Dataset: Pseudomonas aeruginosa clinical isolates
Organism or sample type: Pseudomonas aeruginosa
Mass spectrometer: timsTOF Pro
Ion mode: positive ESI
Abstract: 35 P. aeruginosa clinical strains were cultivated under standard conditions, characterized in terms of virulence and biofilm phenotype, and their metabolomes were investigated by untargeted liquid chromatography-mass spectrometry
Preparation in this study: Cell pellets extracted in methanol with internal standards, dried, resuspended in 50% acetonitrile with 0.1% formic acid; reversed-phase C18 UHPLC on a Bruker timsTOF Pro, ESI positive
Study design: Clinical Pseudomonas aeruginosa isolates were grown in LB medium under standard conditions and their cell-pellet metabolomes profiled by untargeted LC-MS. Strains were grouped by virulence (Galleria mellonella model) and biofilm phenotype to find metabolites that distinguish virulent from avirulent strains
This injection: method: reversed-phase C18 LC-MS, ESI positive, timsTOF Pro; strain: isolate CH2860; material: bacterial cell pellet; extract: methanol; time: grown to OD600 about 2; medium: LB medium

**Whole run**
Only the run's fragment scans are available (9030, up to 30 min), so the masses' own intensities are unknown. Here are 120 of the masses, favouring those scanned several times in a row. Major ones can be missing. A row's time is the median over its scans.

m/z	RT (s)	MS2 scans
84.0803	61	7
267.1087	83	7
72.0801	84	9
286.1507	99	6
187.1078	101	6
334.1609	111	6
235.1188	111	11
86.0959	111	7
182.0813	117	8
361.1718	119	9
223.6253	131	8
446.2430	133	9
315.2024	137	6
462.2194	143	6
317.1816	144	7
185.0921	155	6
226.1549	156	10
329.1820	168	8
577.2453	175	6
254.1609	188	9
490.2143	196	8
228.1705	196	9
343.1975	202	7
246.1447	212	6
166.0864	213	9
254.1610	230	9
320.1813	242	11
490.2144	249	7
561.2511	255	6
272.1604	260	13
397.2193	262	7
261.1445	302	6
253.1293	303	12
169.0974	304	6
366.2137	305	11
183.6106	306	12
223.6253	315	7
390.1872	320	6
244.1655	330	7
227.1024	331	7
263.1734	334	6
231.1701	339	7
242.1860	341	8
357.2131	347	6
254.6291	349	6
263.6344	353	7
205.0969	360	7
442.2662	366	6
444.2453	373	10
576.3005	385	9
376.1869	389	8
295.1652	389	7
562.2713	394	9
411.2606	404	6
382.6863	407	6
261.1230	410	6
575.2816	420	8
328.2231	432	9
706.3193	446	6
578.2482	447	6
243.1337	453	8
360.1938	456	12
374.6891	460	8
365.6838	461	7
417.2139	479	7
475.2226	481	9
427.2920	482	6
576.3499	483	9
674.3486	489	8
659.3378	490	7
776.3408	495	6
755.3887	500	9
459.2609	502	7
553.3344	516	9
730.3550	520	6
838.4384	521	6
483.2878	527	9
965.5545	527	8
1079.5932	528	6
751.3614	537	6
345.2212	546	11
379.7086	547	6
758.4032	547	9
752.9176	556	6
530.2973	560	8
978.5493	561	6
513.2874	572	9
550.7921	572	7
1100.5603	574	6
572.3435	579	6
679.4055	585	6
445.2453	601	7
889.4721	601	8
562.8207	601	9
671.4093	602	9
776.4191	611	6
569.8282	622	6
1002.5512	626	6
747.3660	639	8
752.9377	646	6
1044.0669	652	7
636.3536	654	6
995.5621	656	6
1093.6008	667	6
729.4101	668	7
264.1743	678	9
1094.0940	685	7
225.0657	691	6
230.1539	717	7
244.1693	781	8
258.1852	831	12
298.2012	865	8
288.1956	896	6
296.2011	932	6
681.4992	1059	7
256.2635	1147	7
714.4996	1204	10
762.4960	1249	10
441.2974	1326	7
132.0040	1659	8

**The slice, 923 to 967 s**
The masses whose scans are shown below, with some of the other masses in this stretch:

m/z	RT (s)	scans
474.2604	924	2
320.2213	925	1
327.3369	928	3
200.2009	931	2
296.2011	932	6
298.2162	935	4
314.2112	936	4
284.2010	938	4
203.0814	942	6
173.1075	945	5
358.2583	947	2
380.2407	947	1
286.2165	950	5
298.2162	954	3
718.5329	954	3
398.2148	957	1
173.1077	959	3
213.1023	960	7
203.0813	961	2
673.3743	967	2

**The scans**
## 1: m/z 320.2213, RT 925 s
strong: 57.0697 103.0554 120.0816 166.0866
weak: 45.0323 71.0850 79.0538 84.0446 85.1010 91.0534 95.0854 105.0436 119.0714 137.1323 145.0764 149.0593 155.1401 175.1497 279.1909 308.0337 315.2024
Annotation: Assigned ions: 166.0866 C9H12NO2+, 120.0816 C8H10N+. Tentative: Phe-C10:0 (C19H29NO3, [M+H]+), CCCCCCCCCC(=O)NC(Cc1ccccc1)C(=O)O, or a close isomer.

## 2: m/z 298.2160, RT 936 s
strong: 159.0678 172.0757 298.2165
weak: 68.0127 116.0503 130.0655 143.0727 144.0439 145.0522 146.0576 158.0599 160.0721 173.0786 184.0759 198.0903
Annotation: Ion C20H28NO+, likely [M+H]+ of C20H27NO; structure open. (p = 0.99). Class: Quinolines and derivatives.
Structure candidates for C20H27NO [M+H]+, most likely first: 2-[(Z)-undec-4-enyl]-1H-quinolin-4-one, CCCCCCC=CCCCc1cc(=O)c2ccccc2[nH]1 0.22; none of these 0.78

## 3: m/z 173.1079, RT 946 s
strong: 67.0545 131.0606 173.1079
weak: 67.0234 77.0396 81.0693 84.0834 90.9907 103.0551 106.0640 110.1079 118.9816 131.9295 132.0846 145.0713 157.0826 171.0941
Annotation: Losses from the precursor: C3H6 to 131.0606. Tentative composition C11H13N2+. This scan alone may not settle the call.

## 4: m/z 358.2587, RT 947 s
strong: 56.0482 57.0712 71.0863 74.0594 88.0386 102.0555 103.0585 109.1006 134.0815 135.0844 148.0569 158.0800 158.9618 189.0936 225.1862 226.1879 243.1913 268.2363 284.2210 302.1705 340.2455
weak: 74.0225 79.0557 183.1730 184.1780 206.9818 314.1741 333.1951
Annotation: Assigned ions: 225.1862 C14H25O2+, 134.0815 C5H12NO3+, 102.0555 C4H8NO2+, 88.0386 C3H6NO2+, 74.0594 C3H8NO+, 71.0863 C5H11+. Ion C19H36NO5+, likely [M+H]+ of C19H35NO5; structure open. (p = 0.83). Class: Carboxylic acids and derivatives.
Structure candidates for C19H35NO5 [M+H]+, most likely first: 4-hydroxy-2-(3-oxopentadecanoylamino)butanoic acid, CCCCCCCCCCCCC(=O)CC(=O)NC(CCO)C(=O)O 0.38; none of these 0.62

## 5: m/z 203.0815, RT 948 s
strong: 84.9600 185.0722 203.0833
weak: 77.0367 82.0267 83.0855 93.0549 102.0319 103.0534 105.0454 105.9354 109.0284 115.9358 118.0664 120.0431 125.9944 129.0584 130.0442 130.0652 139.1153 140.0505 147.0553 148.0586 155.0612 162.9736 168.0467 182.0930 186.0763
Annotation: Losses from the precursor: H2O to 185.0722. By mass alone: 130.0652 C9H8N+, 93.0549 C3H9O3+. Formula: undetermined. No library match.

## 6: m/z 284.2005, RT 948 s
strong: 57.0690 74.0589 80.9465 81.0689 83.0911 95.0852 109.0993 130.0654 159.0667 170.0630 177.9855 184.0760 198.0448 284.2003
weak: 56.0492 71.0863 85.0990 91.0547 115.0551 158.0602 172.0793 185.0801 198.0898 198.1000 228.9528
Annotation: By mass alone: 130.0654 C9H8N+, 115.0551 C9H7+, 95.0852 C7H11+, 91.0547 C7H7+, 71.0863 C5H11+. Commonly read as 130.0654 (indole methylene), though other structures fit. Formula: undetermined. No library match.

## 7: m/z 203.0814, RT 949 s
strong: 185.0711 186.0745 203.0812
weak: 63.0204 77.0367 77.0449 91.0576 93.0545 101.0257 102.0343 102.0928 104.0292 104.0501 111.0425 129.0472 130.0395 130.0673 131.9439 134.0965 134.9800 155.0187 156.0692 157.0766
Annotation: Losses from the precursor: H2O to 185.0711. Likely Vasicinone, O=c1c2ccccc2nc2n1CCC2O (C11H10N2O2, [M+H]+). (p = 0.83). Class: Diazanaphthalenes. This scan alone may not settle the call.
Structure candidates for C11H10N2O2 [M+H]+, most likely first: Vasicinone, O=c1c2ccccc2nc2n1CCC2O 0.83; none of these 0.17

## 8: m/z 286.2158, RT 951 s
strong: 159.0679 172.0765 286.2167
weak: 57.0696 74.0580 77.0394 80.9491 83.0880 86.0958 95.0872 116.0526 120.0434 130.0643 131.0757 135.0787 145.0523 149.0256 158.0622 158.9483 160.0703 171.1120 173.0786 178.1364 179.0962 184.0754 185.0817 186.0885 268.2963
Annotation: Ion C19H28NO+, likely [M+H]+ of C19H27NO; structure open. This scan alone may not settle the call. (p = 0.80).
Structure candidates for C19H27NO [M+H]+, most likely first: 2-Decyl-1H-quinolin-4-one, CCCCCCCCCCc1cc(=O)c2ccccc2[nH]1 0.46; none of these 0.54

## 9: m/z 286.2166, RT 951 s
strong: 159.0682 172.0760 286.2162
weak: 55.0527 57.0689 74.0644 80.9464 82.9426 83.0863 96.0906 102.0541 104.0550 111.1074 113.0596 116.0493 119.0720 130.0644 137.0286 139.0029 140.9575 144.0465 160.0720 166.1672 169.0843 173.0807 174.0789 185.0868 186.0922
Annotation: Fragment formulas: 186.0922 C12H12NO+, 172.0760 C11H10NO+, 130.0644 C9H8N+, 83.0863 C6H11+. Tentatively 2-Decyl-1H-quinolin-4-one, CCCCCCCCCCc1cc(=O)c2ccccc2[nH]1 or a related isomer (C19H27NO, [M+H]+). (p = 0.52) Class: Quinolines and derivatives.

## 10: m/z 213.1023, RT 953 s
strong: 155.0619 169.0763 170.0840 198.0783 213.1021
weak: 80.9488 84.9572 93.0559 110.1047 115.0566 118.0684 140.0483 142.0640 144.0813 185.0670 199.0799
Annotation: Ion C13H13N2O+, likely [M+H]+ of C13H12N2O; structure open. This scan alone may not settle the call. (p = 0.86).
Structure candidates for C13H12N2O [M+H]+, most likely first: Harmine, COc1ccc2c(c1)[nH]c1c(C)nccc12 0.39; 6-Methoxyharman, COc1ccc2[nH]c3c(C)nccc3c2c1 0.10; none of these 0.51

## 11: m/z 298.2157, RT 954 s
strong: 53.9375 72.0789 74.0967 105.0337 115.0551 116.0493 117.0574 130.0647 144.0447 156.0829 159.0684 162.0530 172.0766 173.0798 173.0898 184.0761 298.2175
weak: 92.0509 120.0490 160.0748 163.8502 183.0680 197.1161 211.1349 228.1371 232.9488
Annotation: Assigned product ions: 172.0766 C11H10NO+, 144.0447 C9H6NO+, 130.0647 C9H8N+. Ion C20H28NO+, likely [M+H]+ of C20H27NO; structure open. (p = 0.91). Class: Quinolines and derivatives.
Structure candidates for C20H27NO [M+H]+, most likely first: 2-[(Z)-undec-4-enyl]-1H-quinolin-4-one, CCCCCCC=CCCCc1cc(=O)c2ccccc2[nH]1 0.22; none of these 0.78

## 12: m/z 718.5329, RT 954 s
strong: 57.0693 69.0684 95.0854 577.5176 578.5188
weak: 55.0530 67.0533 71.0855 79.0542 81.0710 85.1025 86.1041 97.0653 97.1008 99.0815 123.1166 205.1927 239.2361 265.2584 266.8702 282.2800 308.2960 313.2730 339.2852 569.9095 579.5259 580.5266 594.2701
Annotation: By mass alone: 95.0854 C7H11+, 71.0855 C5H11+, 57.0693 C4H9+. Formula: undetermined. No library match.

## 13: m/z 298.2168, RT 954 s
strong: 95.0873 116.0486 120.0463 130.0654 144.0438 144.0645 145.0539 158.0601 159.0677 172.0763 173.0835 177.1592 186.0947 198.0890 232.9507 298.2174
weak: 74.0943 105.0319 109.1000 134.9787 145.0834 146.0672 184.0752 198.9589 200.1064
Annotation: Ion C20H28NO+, likely [M+H]+ of C20H27NO; structure open. This scan alone may not settle the call. (p = 0.92).
Structure candidates for C20H27NO [M+H]+, most likely first: 2-[(Z)-undec-4-enyl]-1H-quinolin-4-one, CCCCCCC=CCCCc1cc(=O)c2ccccc2[nH]1 0.29; 2-undec-3-enyl-1H-quinolin-4-one, CCCCCCCC=CCCc1cc(=O)c2ccccc2[nH]1 0.04; 3-ethyl-2-[(E)-non-2-enyl]-3H-quinolin-4-one, CCCCCCC=CCC1=Nc2ccccc2C(=O)C1CC 0.03; none of these 0.64

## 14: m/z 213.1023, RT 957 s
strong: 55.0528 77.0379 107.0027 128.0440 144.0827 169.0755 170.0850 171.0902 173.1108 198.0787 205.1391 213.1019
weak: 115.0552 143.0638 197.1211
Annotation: Assigned product ions: 169.0755 C11H9N2+, 115.0552 C9H7+, 77.0379 C6H5+. Tentatively Harmine, COc1ccc2c(c1)[nH]c1c(C)nccc12 or a related isomer (C13H12N2O, [M+H]+).

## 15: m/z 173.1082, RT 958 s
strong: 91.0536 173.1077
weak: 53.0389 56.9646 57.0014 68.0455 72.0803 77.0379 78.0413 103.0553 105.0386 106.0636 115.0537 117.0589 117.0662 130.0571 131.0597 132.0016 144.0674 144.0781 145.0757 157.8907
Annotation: Tentative composition C11H13N2+. This scan alone may not settle the call.

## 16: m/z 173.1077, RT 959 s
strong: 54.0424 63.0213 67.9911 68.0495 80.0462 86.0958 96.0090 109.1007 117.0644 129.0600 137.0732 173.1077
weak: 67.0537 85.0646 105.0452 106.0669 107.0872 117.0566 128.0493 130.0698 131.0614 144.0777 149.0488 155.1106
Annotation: Losses from the precursor: C3H6 to 131.0614, C2H7N to 128.0493, C5H8 to 105.0452. Composition C11H13N2+; not identified further. This scan alone may not settle the call.

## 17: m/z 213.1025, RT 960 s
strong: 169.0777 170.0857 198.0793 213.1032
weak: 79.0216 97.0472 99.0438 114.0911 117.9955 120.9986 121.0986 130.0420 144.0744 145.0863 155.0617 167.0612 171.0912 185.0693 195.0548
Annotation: Losses from the precursor: C2H6O to 167.0612. Ion C13H13N2O+, likely [M+H]+ of C13H12N2O; structure open.

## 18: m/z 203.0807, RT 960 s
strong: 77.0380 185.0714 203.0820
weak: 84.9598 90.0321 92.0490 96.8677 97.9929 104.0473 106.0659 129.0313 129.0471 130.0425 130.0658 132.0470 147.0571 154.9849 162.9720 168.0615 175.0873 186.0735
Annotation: Losses from the precursor: H2O to 185.0714. Likely Vasicinone, O=c1c2ccccc2nc2n1CCC2O (C11H10N2O2, [M+H]+). This scan alone may not settle the call. (p = 0.78).
Structure candidates for C11H10N2O2 [M+H]+, most likely first: Vasicinone, O=c1c2ccccc2nc2n1CCC2O 0.78; none of these 0.22

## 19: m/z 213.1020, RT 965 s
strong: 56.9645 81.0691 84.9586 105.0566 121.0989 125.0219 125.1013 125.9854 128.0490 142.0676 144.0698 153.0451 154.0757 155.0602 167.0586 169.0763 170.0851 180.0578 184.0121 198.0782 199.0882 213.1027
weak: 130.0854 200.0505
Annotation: Peaks explained: 169.0763 C11H9N2+, 155.0602 C10H7N2+, 128.0490 C9H6N+, 81.0691 C6H9+. Ion C13H13N2O+, likely [M+H]+ of C13H12N2O; structure open. (p = 0.91).
Structure candidates for C13H12N2O [M+H]+, most likely first: 6-Methoxyharman, COc1ccc2[nH]c3c(C)nccc3c2c1 0.28; 7-methoxy-1-methyl-2H-pyrido[3,4-b]indole, COc1ccc2c3cc[nH]c(C)c-3nc2c1 0.14; Harmine, COc1ccc2c(c1)[nH]c1c(C)nccc12 0.10; COc1ccc2nc3c(C)[nH]ccc-3c2c1 (in silico) 0.03; 7-methoxy-1-methyl-5H-pyrido[4,3-b]indole, COc1ccc2c(c1)[nH]c1ccnc(C)c12 0.03; none of these 0.42

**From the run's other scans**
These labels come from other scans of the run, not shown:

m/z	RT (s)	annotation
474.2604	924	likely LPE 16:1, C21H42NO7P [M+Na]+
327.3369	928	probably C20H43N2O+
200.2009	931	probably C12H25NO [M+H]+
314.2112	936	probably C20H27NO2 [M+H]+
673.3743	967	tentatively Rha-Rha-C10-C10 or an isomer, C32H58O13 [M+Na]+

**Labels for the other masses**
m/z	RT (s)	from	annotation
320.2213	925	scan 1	tentatively Phe-C10:0 or an isomer, C19H29NO3 [M+H]+
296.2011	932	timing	probably [M+H-H2O]+ of the molecule that gives 314.2112 (C20H27NO2)
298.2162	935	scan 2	probably C20H27NO [M+H]+
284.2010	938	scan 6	unknown
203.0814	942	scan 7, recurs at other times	likely Vasicinone, C11H10N2O2 [M+H]+ (perhaps background, or a peak's tail)
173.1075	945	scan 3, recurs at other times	tentatively C11H13N2+ (perhaps background, or a peak's tail)
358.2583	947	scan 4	probably C19H35NO5 [M+H]+
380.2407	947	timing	probably [M+Na]+ of the molecule that gives 358.2583 (C19H35NO5)
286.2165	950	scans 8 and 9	tentatively 2-Decyl-1H-quinolin-4-one or an isomer, C19H27NO [M+H]+
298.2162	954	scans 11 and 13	probably C20H27NO [M+H]+
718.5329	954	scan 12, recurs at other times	unknown (perhaps background, or a peak's tail)
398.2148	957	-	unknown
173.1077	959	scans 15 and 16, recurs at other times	tentatively C11H13N2+ (perhaps background, or a peak's tail)
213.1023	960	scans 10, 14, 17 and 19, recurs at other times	tentatively Harmine or an isomer, C13H12N2O [M+H]+ (perhaps background, or a peak's tail)
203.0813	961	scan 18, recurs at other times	likely Vasicinone, C11H10N2O2 [M+H]+ (perhaps background, or a peak's tail)

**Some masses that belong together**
- At 936 s, 2 masses probably come from one molecule, C20H27NO2: 314.2112 [M+H]+ and 296.2011 [M+H-H2O]+.
- At 947 s, 2 masses probably come from one molecule, C19H35NO5: 358.2583 [M+H]+ and 380.2407 [M+Na]+.